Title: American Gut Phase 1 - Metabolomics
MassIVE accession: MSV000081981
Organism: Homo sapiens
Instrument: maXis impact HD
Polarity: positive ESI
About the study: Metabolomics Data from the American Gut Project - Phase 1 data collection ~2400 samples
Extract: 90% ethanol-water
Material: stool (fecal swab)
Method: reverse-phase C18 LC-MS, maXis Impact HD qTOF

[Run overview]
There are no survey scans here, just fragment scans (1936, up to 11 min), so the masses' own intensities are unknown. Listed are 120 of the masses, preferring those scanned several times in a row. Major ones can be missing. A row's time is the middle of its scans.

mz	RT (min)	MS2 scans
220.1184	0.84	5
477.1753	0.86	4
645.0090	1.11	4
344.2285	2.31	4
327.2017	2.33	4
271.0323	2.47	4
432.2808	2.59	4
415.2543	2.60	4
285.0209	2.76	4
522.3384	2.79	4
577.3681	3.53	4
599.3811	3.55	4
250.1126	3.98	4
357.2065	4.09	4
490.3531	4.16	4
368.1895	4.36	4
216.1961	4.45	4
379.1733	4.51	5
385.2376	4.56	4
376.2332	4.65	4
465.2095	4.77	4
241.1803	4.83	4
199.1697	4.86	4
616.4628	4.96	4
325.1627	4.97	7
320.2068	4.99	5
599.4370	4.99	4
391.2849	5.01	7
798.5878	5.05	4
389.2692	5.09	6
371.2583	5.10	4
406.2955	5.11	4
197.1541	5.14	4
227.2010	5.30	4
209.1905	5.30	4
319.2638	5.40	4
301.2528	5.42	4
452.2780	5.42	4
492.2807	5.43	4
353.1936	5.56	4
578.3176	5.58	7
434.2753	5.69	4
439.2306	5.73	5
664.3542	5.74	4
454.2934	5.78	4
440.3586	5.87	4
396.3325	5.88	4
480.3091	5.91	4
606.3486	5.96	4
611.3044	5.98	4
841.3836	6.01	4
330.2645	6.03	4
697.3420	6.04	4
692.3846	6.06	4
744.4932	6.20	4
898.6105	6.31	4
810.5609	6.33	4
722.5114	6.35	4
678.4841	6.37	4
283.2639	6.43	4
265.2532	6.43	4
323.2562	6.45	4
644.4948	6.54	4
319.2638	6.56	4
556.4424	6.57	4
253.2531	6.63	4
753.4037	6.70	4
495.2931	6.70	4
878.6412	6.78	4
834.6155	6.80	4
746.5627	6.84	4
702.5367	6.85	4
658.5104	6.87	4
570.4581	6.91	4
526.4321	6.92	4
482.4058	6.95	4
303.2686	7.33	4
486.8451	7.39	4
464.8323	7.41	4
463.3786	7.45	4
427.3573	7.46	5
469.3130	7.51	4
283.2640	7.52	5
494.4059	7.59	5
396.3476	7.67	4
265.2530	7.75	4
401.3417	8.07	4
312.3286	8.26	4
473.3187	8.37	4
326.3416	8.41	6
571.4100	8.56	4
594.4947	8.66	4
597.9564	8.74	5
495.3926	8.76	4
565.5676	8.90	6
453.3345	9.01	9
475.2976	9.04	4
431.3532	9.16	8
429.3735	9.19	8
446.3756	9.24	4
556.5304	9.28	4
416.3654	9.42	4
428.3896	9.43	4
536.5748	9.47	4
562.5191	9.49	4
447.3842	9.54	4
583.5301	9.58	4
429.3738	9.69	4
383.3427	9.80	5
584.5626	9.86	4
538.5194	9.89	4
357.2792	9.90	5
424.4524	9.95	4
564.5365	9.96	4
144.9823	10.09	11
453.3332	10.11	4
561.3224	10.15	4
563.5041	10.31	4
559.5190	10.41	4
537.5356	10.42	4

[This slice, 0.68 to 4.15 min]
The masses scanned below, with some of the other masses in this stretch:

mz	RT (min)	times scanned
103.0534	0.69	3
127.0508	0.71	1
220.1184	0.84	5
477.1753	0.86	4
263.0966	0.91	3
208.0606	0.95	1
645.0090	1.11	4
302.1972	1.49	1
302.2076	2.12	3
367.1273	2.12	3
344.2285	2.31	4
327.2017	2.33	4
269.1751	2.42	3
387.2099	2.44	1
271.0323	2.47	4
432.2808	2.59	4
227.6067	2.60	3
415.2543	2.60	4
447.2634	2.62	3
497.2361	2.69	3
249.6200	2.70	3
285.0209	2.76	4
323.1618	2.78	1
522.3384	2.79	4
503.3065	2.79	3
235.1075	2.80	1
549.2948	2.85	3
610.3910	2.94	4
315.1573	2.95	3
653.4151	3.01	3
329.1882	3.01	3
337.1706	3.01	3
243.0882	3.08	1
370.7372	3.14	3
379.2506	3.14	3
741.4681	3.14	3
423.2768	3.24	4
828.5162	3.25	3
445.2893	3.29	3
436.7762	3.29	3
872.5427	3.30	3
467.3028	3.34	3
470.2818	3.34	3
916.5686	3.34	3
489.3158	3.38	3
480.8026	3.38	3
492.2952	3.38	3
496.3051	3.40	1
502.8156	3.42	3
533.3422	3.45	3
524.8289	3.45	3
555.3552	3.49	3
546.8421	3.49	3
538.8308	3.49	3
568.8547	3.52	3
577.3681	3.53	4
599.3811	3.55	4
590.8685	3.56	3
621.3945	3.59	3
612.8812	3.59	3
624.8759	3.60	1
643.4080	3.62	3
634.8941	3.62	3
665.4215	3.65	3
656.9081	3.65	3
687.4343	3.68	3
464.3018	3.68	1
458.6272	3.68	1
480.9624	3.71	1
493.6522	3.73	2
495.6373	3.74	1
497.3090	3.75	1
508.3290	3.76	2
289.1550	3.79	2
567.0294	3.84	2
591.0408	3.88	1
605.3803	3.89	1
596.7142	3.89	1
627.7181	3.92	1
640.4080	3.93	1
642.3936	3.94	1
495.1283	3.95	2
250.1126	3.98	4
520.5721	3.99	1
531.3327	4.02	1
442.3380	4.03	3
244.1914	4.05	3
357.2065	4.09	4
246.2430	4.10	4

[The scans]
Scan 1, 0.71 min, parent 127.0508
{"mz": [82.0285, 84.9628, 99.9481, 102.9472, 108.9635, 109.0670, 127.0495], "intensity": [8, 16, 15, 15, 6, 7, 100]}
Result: Best ion formula, uncertain: C5H7N2O2+. A better scan would help confirm this.

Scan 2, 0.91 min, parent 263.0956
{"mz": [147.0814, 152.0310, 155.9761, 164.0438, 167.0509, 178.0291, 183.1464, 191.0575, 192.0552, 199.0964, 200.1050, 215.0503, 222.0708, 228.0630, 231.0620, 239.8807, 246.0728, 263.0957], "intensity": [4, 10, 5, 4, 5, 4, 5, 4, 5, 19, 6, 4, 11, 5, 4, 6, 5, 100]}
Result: The ion is C12H15N4OS+. A better scan would help confirm this.

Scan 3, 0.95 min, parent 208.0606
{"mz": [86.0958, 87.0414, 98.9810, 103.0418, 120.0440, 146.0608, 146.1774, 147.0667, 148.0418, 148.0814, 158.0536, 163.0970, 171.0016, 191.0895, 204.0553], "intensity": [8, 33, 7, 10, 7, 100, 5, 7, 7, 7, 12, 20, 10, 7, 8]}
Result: Best ion formula, uncertain: C10H10NO4+.
Chance of each structure for C10H9NO4 [M+H]+:
4-(2-aminophenyl)-2,4-dioxobutanoic acid, Nc1ccccc1C(=O)CC(=O)C(=O)O (0.34)
not listed (0.66)
Annotated peaks:
120.0440: C7H6NO+ (C3H4O3 lost)
146.0608: C9H8NO+ (CH2O3 lost)

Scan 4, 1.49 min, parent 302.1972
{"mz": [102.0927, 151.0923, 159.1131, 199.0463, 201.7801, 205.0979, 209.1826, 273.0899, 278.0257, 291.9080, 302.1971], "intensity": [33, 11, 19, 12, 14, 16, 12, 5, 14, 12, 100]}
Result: The ion is C15H28NO5+. A better scan would help confirm this.

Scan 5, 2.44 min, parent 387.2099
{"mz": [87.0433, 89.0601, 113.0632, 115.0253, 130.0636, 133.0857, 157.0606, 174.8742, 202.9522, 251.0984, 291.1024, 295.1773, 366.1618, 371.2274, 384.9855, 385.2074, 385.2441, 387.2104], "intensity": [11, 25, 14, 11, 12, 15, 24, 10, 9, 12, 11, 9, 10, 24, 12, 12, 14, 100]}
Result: By mass alone: 157.0606 C6H9N2O3+, 89.0601 C4H9O2+. Often a marker: 89.0601 (polyethylene glycol unit); isomers are possible.

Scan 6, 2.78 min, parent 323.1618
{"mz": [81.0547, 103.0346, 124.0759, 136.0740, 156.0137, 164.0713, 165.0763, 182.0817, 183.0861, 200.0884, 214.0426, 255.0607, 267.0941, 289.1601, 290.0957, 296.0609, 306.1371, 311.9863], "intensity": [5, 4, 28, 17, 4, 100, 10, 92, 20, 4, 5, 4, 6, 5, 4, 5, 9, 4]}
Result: Ranked ion formulas (unconfirmed): C16H23N2O5+, score 0.30. By mass alone: 124.0759 C7H10NO+.

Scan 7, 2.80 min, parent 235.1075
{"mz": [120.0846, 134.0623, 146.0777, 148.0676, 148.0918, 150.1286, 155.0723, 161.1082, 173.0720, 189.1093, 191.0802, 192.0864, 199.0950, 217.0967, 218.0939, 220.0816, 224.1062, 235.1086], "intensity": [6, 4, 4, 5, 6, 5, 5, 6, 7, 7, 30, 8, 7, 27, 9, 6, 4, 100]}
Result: The ion is C12H15N2O3+. A better scan would help confirm this.

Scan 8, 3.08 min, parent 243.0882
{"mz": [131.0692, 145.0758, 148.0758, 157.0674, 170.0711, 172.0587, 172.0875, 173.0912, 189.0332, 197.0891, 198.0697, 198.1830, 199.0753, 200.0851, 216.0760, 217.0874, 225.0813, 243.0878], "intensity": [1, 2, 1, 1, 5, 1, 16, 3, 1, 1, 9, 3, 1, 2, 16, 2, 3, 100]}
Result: Likely lumichrome, Cc1cc2nc3[nH]c(=O)[nH]c(=O)c3nc2cc1C (C12H10N4O2, [M+H]+).

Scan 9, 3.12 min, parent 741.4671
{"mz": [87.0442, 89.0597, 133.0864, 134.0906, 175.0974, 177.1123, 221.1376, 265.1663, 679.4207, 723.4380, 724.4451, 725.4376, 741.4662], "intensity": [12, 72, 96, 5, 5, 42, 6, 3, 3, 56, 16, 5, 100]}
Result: By mass alone: 89.0597 C4H9O2+, 87.0442 C4H7O2+. Often a marker: 89.0597 (polyethylene glycol unit); isomers are possible.

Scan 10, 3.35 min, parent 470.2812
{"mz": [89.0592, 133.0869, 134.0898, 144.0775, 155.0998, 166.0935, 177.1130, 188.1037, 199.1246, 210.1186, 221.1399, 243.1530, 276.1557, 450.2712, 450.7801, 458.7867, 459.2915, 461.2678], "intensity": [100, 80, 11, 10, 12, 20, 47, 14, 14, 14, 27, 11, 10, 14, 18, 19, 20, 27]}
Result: No annotation.

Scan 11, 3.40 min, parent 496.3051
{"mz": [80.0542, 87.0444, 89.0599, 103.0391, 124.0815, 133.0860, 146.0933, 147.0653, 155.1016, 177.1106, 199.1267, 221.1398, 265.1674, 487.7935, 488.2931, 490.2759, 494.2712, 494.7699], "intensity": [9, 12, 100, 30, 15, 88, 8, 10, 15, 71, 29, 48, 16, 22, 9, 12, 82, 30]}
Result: By mass alone: 147.0653 C6H11O4+, 103.0391 C4H7O3+, 89.0599 C4H9O2+, 87.0444 C4H7O2+. Often a marker: 89.0599 (polyethylene glycol unit); isomers are possible.

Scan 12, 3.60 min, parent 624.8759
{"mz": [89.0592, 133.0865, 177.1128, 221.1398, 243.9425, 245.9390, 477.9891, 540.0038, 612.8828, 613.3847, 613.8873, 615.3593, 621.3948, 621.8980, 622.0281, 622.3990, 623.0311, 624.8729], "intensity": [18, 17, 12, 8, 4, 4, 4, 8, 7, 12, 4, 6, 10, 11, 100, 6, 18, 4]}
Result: By mass alone: 89.0592 C4H9O2+. Often a marker: 89.0592 (polyethylene glycol unit); isomers are possible.

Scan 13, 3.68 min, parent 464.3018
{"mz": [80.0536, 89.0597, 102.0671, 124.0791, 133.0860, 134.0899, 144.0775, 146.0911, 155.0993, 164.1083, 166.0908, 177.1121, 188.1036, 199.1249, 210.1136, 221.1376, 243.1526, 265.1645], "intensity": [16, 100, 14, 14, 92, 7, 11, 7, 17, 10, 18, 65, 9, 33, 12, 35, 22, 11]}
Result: By mass alone: 89.0597 C4H9O2+. Often a marker: 89.0597 (polyethylene glycol unit); isomers are possible.

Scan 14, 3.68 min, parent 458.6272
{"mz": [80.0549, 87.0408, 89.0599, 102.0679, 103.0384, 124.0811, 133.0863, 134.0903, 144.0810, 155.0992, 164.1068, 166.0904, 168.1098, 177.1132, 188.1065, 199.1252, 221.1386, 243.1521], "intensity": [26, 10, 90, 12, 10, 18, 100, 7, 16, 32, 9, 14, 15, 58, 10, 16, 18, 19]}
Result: By mass alone: 144.0810 C10H10N+, 89.0599 C4H9O2+. Often a marker: 89.0599 (polyethylene glycol unit); isomers are possible.

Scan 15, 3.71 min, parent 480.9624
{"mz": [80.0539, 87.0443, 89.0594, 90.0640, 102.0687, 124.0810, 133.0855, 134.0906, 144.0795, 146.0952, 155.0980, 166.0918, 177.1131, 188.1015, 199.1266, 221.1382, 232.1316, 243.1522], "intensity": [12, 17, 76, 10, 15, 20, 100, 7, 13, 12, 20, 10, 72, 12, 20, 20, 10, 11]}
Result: By mass alone: 89.0594 C4H9O2+, 87.0443 C4H7O2+. Often a marker: 89.0594 (polyethylene glycol unit); isomers are possible.

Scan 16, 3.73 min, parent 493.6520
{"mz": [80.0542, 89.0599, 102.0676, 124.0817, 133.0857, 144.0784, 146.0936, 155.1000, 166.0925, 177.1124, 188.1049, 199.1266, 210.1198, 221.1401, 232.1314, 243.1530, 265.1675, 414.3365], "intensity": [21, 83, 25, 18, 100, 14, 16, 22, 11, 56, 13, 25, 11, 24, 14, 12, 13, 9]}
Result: By mass alone: 89.0599 C4H9O2+. Often a marker: 89.0599 (polyethylene glycol unit); isomers are possible.

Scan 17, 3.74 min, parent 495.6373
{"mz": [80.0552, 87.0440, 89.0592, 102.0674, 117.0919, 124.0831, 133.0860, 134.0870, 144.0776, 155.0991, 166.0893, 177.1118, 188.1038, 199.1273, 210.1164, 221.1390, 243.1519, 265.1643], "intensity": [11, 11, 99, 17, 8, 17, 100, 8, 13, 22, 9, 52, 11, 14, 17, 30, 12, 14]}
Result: By mass alone: 87.0440 C4H7O2+.

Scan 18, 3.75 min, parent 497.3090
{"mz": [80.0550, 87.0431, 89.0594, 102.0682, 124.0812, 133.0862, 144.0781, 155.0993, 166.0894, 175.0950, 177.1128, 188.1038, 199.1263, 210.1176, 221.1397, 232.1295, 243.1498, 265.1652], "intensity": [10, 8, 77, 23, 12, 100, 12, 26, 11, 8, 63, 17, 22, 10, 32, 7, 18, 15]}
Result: By mass alone: 89.0594 C4H9O2+. Often a marker: 89.0594 (polyethylene glycol unit); isomers are possible.

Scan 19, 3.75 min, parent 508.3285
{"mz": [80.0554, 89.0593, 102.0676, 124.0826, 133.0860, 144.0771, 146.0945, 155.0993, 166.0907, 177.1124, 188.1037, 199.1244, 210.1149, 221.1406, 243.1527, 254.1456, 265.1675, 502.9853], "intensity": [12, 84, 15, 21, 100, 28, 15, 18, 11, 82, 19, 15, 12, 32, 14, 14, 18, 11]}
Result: Best ion formula, uncertain: C28H46NO7+. A better scan would help confirm this.
Annotated peaks:
265.1675: C15H23NO3+•

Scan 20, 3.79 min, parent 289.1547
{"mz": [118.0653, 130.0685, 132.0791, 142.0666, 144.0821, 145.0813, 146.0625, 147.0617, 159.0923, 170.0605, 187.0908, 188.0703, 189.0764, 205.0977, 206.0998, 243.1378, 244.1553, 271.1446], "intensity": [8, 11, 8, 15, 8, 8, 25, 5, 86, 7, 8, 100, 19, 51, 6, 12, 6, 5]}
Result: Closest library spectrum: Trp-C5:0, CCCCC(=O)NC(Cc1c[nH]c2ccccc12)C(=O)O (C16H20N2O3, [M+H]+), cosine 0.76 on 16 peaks; too weak to name it. Ranked ion formulas (unconfirmed): C16H21N2O3+, score 0.88. The first would be C16H20N2O3 as [M+H]+. If C16H21N2O3+: assigned product ions: 271.1446 C16H19N2O2+, 205.0977 C11H13N2O2+, 188.0703 C11H10NO2+, 170.0605 C11H8NO+, 159.0923 C10H11N2+, 118.0653 C8H8N+.

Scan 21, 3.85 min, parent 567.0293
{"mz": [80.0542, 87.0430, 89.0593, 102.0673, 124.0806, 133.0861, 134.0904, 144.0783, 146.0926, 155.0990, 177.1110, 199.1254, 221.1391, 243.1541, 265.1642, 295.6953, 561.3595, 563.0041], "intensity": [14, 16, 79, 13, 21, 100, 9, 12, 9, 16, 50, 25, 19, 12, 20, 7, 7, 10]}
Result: By mass alone: 146.0926 C5H12N3O2+, 89.0593 C4H9O2+. Often a marker: 89.0593 (polyethylene glycol unit); isomers are possible.

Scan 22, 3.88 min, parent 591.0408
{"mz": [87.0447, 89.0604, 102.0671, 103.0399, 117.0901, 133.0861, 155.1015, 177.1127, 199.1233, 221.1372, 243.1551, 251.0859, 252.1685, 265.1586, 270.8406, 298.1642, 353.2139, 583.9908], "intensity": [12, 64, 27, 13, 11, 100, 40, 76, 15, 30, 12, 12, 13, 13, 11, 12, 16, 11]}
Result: By mass alone: 89.0604 C4H9O2+, 87.0447 C4H7O2+. Often a marker: 89.0604 (polyethylene glycol unit); isomers are possible.

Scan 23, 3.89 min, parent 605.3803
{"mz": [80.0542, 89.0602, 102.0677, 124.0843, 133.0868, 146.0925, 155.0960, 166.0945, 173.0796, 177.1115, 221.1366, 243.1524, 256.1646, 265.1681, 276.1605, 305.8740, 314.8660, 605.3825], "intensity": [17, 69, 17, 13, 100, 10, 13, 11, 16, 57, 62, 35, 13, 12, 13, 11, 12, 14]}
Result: By mass alone: 146.0925 C5H12N3O2+, 89.0602 C4H9O2+. Often a marker: 89.0602 (polyethylene glycol unit); isomers are possible.

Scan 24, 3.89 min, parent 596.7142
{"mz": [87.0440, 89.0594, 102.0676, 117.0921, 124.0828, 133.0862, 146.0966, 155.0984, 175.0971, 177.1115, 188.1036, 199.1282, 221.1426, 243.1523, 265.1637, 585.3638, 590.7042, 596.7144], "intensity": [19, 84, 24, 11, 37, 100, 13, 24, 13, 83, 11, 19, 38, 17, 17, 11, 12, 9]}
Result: By mass alone: 146.0966 C10H12N+, 89.0594 C4H9O2+, 87.0440 C4H7O2+. Often a marker: 89.0594 (polyethylene glycol unit); isomers are possible.

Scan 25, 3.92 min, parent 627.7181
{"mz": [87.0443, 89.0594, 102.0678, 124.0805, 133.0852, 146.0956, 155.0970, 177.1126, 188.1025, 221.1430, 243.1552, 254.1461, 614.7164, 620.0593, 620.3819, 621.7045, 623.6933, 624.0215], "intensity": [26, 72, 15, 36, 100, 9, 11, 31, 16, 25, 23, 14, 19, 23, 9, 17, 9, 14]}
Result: By mass alone: 89.0594 C4H9O2+, 87.0443 C4H7O2+. Often a marker: 89.0594 (polyethylene glycol unit); isomers are possible.

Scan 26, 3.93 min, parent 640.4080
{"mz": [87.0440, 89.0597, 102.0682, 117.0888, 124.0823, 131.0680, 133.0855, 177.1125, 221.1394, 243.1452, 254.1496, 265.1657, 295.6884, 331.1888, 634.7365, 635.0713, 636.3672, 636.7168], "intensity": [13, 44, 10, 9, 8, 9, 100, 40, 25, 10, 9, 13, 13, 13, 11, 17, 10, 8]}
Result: By mass alone: 89.0597 C4H9O2+, 87.0440 C4H7O2+. Often a marker: 89.0597 (polyethylene glycol unit); isomers are possible.

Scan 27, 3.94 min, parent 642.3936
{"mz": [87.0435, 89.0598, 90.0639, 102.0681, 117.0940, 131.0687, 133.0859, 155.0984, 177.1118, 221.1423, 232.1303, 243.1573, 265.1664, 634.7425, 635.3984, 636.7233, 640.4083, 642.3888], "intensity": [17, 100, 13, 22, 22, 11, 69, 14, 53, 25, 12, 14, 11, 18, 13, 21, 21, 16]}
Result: By mass alone: 89.0598 C4H9O2+. Often a marker: 89.0598 (polyethylene glycol unit); isomers are possible.

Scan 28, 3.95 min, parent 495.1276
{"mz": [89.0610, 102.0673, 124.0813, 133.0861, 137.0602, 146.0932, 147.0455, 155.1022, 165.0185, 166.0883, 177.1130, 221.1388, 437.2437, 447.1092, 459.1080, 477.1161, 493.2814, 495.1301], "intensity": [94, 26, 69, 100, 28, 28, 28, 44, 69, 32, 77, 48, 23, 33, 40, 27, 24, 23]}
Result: Precursor loses H2O to 477.1161, 2 H2O to 459.1080. By mass alone: 137.0602 C8H9O2+.

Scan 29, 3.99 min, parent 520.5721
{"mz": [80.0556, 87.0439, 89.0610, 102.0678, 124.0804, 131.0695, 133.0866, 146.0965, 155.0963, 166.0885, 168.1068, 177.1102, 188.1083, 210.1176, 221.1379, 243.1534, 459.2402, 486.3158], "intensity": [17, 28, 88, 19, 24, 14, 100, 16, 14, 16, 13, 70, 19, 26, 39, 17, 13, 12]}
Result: By mass alone: 146.0965 C10H12N+, 87.0439 C4H7O2+.

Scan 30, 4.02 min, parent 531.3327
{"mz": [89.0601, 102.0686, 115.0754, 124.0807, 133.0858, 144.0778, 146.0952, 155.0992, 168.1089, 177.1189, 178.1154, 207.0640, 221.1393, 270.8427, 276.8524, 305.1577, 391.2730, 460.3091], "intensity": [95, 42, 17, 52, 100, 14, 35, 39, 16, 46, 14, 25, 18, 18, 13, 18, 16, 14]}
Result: Best ion formula, uncertain: C31H47O7+.

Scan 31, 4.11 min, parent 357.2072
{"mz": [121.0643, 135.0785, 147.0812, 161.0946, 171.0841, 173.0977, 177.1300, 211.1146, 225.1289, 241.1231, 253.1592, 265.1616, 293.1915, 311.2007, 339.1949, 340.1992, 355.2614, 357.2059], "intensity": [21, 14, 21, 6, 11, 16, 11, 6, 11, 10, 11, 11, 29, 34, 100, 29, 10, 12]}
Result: C22H29O4+; most likely C22H28O4 as [M+H]+. No structure assigned. Class: Steroids and steroid derivatives.
Chance of each structure for C22H28O4 [M+H]+:
CC(C(=O)O)C1CCC2C3CCC4=CC(=O)C=CC4(C)C3C(=O)CC12C (0.08)
CC1CC2C3CCC4=CC(=O)C=CC4(C)C3CCC2(C)C1C(=O)C(=O)O (0.05)
CC(C(=O)O)C1CCC2C3CCC4=CC(=O)C=CC4(C)C3CC(=O)C12C (in silico) (0.05)
CC1CC2C3CCC4=CC(=O)C=CC4(C)C34OC4CC2(C)C1C(=O)CO (0.04)
not listed (0.78)
Annotated peaks:
121.0643: C8H9O+
147.0812: C10H11O+
241.1231: C16H17O2+
253.1592: C18H21O+
293.1915: C21H25O+ (CH2O2 + H2O lost)
311.2007: C21H27O2+ (CH2O2 lost)
339.1949: C22H27O3+ (H2O lost)

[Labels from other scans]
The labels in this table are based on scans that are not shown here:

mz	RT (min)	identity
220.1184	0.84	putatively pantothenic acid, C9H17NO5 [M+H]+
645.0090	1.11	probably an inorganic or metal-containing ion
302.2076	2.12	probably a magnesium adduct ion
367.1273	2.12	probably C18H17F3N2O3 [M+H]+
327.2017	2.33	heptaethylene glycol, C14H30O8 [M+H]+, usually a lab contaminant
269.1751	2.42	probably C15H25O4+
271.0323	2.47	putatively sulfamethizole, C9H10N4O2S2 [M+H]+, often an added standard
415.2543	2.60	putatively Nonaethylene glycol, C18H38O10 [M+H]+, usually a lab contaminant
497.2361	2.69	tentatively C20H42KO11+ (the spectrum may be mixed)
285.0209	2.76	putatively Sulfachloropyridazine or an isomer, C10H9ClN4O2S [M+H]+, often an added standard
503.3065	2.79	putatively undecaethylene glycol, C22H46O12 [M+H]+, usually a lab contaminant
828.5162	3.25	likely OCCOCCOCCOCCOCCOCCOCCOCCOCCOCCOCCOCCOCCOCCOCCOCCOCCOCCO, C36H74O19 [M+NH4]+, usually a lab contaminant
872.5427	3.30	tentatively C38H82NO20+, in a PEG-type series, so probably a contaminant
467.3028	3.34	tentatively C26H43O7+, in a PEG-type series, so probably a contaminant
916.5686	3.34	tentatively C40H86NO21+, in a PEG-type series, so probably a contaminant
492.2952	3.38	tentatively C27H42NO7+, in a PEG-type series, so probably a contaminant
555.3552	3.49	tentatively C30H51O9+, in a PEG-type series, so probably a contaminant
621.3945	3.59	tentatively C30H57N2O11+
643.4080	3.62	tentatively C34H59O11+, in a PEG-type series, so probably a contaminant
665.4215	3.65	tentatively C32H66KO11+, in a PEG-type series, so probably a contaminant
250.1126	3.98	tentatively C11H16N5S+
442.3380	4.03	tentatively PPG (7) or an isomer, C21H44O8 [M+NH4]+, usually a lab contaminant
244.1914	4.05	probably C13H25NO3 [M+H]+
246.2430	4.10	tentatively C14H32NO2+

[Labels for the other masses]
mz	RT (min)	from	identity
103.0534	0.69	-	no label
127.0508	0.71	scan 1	tentatively C5H7N2O2+
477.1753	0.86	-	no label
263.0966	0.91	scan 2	probably C12H15N4OS+
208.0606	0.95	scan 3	tentatively C10H10NO4+
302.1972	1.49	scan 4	probably C15H28NO5+
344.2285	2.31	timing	probably [M+NH4]+ of the molecule that gives 327.2017 (heptaethylene glycol), usually a lab contaminant
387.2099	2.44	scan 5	no label
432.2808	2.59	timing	probably [M+NH4]+ of the molecule that gives 415.2543 (putatively Nonaethylene glycol), usually a lab contaminant
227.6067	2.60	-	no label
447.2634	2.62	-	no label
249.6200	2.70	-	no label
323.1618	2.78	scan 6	no label
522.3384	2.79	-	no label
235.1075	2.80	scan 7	probably C12H15N2O3+
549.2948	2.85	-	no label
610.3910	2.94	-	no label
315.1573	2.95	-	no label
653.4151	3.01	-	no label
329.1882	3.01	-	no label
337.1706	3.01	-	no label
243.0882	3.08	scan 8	likely lumichrome, C12H10N4O2 [M+H]+
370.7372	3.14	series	likely an ethoxylated polymer, one of a series 44.026 Da apart in neutral mass
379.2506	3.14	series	likely an ethoxylated polymer, one of a series 44.026 Da apart in neutral mass
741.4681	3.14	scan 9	no label
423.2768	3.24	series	likely an ethoxylated polymer, one of a series 44.026 Da apart in neutral mass
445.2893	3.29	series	likely an ethoxylated polymer, one of a series 44.026 Da apart in neutral mass
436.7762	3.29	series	likely an ethoxylated polymer, one of a series 44.026 Da apart in neutral mass
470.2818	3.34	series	likely an ethoxylated polymer, one of a series 44.026 Da apart in neutral mass
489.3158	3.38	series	likely an ethoxylated polymer, one of a series 44.026 Da apart in neutral mass
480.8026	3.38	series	likely an ethoxylated polymer, one of a series 44.026 Da apart in neutral mass
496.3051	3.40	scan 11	no label
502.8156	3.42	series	likely an ethoxylated polymer, one of a series 44.026 Da apart in neutral mass
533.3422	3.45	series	likely an ethoxylated polymer, one of a series 44.026 Da apart in neutral mass
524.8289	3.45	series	likely an ethoxylated polymer, one of a series 44.026 Da apart in neutral mass
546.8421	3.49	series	likely an ethoxylated polymer, one of a series 44.026 Da apart in neutral mass
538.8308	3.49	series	likely an ethoxylated polymer, one of a series 44.026 Da apart in neutral mass
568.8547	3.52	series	likely an ethoxylated polymer, one of a series 44.026 Da apart in neutral mass
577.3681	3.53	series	likely an ethoxylated polymer, one of a series 44.026 Da apart in neutral mass
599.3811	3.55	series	likely an ethoxylated polymer, one of a series 44.026 Da apart in neutral mass
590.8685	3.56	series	likely an ethoxylated polymer, one of a series 44.026 Da apart in neutral mass
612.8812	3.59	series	likely an ethoxylated polymer, one of a series 44.026 Da apart in neutral mass
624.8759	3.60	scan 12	no label
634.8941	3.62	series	likely an ethoxylated polymer, one of a series 44.026 Da apart in neutral mass
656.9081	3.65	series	likely an ethoxylated polymer, one of a series 44.026 Da apart in neutral mass
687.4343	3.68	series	likely an ethoxylated polymer, one of a series 44.026 Da apart in neutral mass
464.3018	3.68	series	likely an ethoxylated polymer, one of a series 44.026 Da apart in neutral mass
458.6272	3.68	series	likely an ethoxylated polymer, one of a series 44.026 Da apart in neutral mass
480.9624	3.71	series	likely an ethoxylated polymer, one of a series 44.026 Da apart in neutral mass
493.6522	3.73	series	likely an ethoxylated polymer, one of a series 44.026 Da apart in neutral mass
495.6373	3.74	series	likely an ethoxylated polymer, one of a series 44.026 Da apart in neutral mass
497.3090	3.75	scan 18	no label
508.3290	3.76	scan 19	tentatively C28H46NO7+, in a PEG-type series, so probably a contaminant
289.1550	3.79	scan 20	no label
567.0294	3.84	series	likely an ethoxylated polymer, one of a series 44.026 Da apart in neutral mass
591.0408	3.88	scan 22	no label
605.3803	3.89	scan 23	no label
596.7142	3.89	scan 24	no label
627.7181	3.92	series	likely an ethoxylated polymer, one of a series 44.026 Da apart in neutral mass
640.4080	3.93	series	likely an ethoxylated polymer, one of a series 44.026 Da apart in neutral mass
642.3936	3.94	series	likely an ethoxylated polymer, one of a series 44.026 Da apart in neutral mass
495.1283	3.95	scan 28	no label
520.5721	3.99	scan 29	no label
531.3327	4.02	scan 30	tentatively C31H47O7+
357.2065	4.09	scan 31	probably C22H28O4 [M+H]+

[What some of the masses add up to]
- At 2.33 min, 2 masses probably come from one molecule, heptaethylene glycol (C14H30O8), usually a lab contaminant: 327.2017 [M+H]+ and 344.2285 [M+NH4]+.
- At 2.60 min, 2 masses probably come from one molecule, putatively Nonaethylene glycol (C18H38O10), usually a lab contaminant: 415.2543 [M+H]+ and 432.2808 [M+NH4]+.